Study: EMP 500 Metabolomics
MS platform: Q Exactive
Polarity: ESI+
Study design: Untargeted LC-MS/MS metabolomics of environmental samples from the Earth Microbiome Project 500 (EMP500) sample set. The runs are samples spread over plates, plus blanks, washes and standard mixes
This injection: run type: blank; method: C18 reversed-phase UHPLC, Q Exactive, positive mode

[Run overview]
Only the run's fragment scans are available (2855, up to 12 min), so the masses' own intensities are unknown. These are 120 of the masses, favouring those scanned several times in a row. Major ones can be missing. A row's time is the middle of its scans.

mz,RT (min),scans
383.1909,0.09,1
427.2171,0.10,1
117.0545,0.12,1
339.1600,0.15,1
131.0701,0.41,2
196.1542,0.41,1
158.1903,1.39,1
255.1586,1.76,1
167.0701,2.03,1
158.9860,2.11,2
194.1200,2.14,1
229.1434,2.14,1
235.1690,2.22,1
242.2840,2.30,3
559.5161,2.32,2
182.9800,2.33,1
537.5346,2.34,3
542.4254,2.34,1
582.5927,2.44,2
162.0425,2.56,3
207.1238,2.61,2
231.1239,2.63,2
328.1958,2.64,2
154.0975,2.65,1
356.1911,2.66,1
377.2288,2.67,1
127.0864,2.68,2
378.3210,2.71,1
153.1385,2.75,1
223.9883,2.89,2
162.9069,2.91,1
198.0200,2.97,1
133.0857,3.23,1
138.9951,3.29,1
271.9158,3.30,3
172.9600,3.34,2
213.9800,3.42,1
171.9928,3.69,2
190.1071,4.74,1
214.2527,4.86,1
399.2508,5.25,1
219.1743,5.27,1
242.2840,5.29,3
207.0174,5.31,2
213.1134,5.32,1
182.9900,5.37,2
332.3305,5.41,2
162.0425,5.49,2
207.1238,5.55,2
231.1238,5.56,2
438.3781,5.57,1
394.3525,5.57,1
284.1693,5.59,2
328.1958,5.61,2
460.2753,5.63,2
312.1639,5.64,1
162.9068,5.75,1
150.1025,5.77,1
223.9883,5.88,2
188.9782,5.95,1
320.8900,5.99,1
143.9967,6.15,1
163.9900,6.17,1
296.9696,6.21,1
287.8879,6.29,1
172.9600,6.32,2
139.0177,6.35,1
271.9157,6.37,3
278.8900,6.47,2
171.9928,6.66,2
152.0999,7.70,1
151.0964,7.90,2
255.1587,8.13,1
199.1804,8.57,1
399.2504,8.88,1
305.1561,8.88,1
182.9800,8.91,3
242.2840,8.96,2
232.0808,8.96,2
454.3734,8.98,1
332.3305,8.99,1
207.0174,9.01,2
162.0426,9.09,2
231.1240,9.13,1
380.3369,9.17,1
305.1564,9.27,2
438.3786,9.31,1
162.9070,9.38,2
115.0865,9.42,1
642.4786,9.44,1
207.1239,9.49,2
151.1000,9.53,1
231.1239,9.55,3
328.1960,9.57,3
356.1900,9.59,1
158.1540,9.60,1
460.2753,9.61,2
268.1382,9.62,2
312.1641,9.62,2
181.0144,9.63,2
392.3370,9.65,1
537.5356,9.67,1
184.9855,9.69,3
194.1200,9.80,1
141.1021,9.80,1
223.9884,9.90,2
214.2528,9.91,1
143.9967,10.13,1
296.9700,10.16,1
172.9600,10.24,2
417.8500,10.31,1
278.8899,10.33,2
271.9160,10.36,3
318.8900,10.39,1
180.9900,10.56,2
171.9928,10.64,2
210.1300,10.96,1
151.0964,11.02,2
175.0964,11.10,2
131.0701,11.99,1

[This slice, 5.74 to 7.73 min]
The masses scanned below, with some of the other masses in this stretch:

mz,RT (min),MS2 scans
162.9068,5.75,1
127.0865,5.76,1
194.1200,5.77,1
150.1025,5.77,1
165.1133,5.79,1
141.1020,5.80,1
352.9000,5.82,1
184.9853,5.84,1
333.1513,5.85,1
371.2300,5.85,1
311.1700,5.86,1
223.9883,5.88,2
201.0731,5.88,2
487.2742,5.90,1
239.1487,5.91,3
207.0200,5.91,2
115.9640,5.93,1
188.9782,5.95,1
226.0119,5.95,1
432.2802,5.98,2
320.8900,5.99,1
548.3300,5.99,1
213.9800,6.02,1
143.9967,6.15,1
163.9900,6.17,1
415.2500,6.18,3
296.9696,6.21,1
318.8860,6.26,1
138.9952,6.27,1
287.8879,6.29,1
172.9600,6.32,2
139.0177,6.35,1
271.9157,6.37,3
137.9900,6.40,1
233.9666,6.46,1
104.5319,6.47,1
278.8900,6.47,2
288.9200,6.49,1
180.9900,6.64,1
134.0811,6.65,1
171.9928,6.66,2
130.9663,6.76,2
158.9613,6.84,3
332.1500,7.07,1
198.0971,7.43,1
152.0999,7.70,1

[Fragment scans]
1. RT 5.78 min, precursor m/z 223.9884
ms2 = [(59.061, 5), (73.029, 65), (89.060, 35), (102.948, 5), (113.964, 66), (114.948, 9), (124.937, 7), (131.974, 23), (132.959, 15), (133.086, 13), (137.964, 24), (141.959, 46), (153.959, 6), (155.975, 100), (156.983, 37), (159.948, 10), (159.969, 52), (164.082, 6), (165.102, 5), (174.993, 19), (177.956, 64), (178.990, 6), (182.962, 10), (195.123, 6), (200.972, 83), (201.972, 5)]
Reads as inorganic or metal-containing ion.

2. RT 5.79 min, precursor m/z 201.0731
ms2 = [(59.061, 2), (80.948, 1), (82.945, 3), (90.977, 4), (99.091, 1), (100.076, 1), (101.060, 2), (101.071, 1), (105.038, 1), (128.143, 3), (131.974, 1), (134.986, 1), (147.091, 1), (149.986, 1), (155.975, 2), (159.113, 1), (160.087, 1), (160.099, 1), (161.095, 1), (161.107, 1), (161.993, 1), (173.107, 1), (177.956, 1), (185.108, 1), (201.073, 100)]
Reads as inorganic or metal-containing ion. This scan alone may not settle the call.

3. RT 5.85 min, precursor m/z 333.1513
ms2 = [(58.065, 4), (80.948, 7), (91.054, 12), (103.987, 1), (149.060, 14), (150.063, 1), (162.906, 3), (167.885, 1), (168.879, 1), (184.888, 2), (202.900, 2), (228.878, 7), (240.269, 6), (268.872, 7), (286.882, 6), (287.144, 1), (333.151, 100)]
Composition C13H26NaO8+; not identified further. Another ion of the same compound would help confirm this.

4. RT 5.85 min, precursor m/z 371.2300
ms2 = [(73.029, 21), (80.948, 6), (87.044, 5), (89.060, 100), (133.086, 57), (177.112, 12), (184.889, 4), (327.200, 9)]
Low-mass fragments fit 89.060 C4H9O2+, 87.044 C4H7O2+, 73.029 C3H5O2+.

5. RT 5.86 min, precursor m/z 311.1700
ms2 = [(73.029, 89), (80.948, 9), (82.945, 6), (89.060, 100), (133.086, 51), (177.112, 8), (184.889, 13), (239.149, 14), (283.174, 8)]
Fragments: 239.149 C10H23O6+, 89.060 C4H9O2+, 73.029 C3H5O2+. Tentatively O=COCCOCCOCCOCCOCCOCCO or a related isomer (C13H26O8, [M+H]+).
Structure candidates for C13H26O8 [M+H]+, most likely first: O=COCCOCCOCCOCCOCCOCCO, p=0.37; O=C(O)CCOCCOCCOCCOCCOCCO, p=0.04; not listed, p=0.59

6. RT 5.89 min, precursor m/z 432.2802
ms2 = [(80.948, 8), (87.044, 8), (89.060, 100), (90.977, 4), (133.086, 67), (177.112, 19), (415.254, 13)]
Mass differences fit NH3 to 415.254. Fragments: 415.254 C18H39O10+, 177.112 C8H17O4+, 89.060 C4H9O2+, 87.044 C4H7O2+. Likely Nonaethylene glycol, OCCOCCOCCOCCOCCOCCOCCOCCOCCO (C18H38O10, [M+NH4]+).
Structure candidates for C18H38O10 [M+NH4]+, most likely first: Nonaethylene glycol, OCCOCCOCCOCCOCCOCCOCCOCCOCCO, p=0.87; not listed, p=0.13

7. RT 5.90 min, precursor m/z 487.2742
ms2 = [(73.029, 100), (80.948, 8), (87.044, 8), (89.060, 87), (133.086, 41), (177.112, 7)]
Fragment formulas: 177.112 C8H17O4+, 89.060 C4H9O2+, 87.044 C4H7O2+, 73.029 C3H5O2+. Tentative composition C21H43O12+.
Structure candidates for C21H42O12 [M+H]+, most likely first: O=COCCOCCOCCOCCOCCOCCOCCOCCOCCOCCO (in silico), p=0.14; not listed, p=0.86

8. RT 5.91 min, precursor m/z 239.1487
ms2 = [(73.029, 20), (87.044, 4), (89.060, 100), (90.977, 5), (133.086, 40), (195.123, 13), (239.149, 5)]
Assigned product ions: 195.123 C8H19O5+, 89.060 C4H9O2+, 87.044 C4H7O2+, 73.029 C3H5O2+. Likely pentaethylene glycol, OCCOCCOCCOCCOCCO (C10H22O6, [M+H]+).
Structure candidates for C10H22O6 [M+H]+, most likely first: pentaethylene glycol, OCCOCCOCCOCCOCCO, p=0.88; not listed, p=0.12

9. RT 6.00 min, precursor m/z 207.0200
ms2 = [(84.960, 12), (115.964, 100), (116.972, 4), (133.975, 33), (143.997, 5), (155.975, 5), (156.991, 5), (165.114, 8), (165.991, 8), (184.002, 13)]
Reads as inorganic or metal-containing ion. This scan alone may not settle the call.

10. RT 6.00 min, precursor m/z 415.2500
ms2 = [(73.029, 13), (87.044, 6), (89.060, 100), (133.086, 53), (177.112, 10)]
Ranked ion formulas (unconfirmed): C22H39O5S+ 0.89. The first would be C22H38O5S as [M+H]+. Assuming C22H39O5S+: fragment formulas: 87.044 C4H7O2+, 73.029 C3H5O2+.

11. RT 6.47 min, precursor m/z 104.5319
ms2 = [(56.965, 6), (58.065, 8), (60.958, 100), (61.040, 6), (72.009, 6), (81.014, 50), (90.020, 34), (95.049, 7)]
No annotation.

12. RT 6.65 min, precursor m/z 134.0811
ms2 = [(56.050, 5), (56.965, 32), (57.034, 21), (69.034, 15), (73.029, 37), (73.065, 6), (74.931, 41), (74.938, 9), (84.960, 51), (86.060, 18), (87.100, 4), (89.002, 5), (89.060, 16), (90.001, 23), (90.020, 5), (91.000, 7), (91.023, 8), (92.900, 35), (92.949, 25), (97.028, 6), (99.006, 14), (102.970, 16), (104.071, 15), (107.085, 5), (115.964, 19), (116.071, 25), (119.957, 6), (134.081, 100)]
Mass differences fit H2O to 116.071, CH2O to 104.071, CH3NO to 89.060. Fragments: 116.071 C5H10NO2+, 73.029 C3H5O2+, 57.034 C3H5O+. C5H12NO3+; most likely C5H11NO3 as [M+H]+. No structure assigned. Much of the strong signal is not assigned to this ion.

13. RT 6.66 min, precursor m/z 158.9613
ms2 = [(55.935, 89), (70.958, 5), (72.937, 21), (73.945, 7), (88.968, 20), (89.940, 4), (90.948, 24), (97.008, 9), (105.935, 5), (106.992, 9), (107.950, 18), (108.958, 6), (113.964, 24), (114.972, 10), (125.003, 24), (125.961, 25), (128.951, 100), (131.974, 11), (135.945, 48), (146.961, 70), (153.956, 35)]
Reads as salt cluster ion.

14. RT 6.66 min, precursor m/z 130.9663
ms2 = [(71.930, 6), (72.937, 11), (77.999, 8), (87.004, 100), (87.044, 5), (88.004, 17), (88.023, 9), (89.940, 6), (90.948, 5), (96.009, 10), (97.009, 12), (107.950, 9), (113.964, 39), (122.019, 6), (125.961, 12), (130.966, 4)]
Likely iron adduct ion: FeC2H5NO2+. This scan alone may not settle the call.

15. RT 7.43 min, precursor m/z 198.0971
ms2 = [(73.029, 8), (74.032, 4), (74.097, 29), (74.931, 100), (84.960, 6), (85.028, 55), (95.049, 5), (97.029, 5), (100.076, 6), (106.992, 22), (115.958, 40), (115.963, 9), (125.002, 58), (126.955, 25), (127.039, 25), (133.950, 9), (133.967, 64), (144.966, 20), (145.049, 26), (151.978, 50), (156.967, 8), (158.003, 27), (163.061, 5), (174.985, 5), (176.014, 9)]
Fragments: 163.061 C6H11O5+, 145.049 C6H9O4+, 127.039 C6H7O3+, 97.029 C5H5O2+, 85.028 C4H5O2+, 73.029 C3H5O2+. Composition C6H16NO6+; not identified further. Much of the strong signal is not assigned to this ion.

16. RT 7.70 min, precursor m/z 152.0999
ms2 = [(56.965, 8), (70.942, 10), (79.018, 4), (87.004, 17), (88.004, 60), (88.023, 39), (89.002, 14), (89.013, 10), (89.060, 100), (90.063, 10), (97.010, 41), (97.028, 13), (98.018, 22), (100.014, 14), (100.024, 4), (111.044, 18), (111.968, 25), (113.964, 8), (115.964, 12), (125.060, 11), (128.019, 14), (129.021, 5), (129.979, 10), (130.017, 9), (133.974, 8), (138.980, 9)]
Unassigned.

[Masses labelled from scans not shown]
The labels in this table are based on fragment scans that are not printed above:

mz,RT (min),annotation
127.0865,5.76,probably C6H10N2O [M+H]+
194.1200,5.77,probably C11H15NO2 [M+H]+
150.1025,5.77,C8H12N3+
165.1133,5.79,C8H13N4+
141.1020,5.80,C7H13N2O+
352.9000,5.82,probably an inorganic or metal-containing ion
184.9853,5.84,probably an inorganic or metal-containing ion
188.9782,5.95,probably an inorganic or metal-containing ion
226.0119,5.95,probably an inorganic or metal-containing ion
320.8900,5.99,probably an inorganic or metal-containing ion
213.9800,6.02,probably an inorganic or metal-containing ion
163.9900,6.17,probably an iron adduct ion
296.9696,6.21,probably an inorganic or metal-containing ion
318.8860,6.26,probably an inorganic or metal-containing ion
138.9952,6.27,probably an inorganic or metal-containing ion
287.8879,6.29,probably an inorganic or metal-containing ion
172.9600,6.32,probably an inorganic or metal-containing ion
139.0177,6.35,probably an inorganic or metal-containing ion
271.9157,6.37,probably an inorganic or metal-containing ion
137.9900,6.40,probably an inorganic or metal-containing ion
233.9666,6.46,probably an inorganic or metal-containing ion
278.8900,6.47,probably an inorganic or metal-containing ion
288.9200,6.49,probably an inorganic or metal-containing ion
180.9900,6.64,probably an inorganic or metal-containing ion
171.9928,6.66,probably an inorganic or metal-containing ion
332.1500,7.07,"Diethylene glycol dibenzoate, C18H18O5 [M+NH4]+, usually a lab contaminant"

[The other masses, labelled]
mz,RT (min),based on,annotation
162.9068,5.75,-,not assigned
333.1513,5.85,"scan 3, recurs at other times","probably C13H26NaO8+ (perhaps background, or a peak's tail)"
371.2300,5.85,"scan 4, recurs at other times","not assigned (perhaps background, or a peak's tail)"
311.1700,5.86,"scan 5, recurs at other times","tentatively O=COCCOCCOCCOCCOCCOCCO or an isomer, C13H26O8 [M+H]+, usually a lab contaminant (perhaps background, or a peak's tail)"
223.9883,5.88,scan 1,probably an inorganic or metal-containing ion
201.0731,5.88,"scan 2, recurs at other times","probably an inorganic or metal-containing ion (perhaps background, or a peak's tail)"
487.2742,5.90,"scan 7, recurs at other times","tentatively C21H43O12+ (perhaps background, or a peak's tail)"
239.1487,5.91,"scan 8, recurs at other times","likely pentaethylene glycol, C10H22O6 [M+H]+, usually a lab contaminant (perhaps background, or a peak's tail)"
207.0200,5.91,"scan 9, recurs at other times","probably an inorganic or metal-containing ion (perhaps background, or a peak's tail)"
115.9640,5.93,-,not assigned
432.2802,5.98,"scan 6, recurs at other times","likely Nonaethylene glycol, C18H38O10 [M+NH4]+, usually a lab contaminant (perhaps background, or a peak's tail)"
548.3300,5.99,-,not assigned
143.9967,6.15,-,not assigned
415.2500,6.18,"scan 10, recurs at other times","not assigned (perhaps background, or a peak's tail)"
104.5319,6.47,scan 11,not assigned
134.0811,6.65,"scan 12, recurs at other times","probably C5H11NO3 [M+H]+ (the spectrum may be mixed) (perhaps background, or a peak's tail)"
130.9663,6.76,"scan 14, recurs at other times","probably an iron adduct ion (perhaps background, or a peak's tail)"
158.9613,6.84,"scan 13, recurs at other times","probably a salt cluster ion (perhaps background, or a peak's tail)"
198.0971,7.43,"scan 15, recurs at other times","probably C6H16NO6+ (the spectrum may be mixed) (perhaps background, or a peak's tail)"
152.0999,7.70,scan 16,not assigned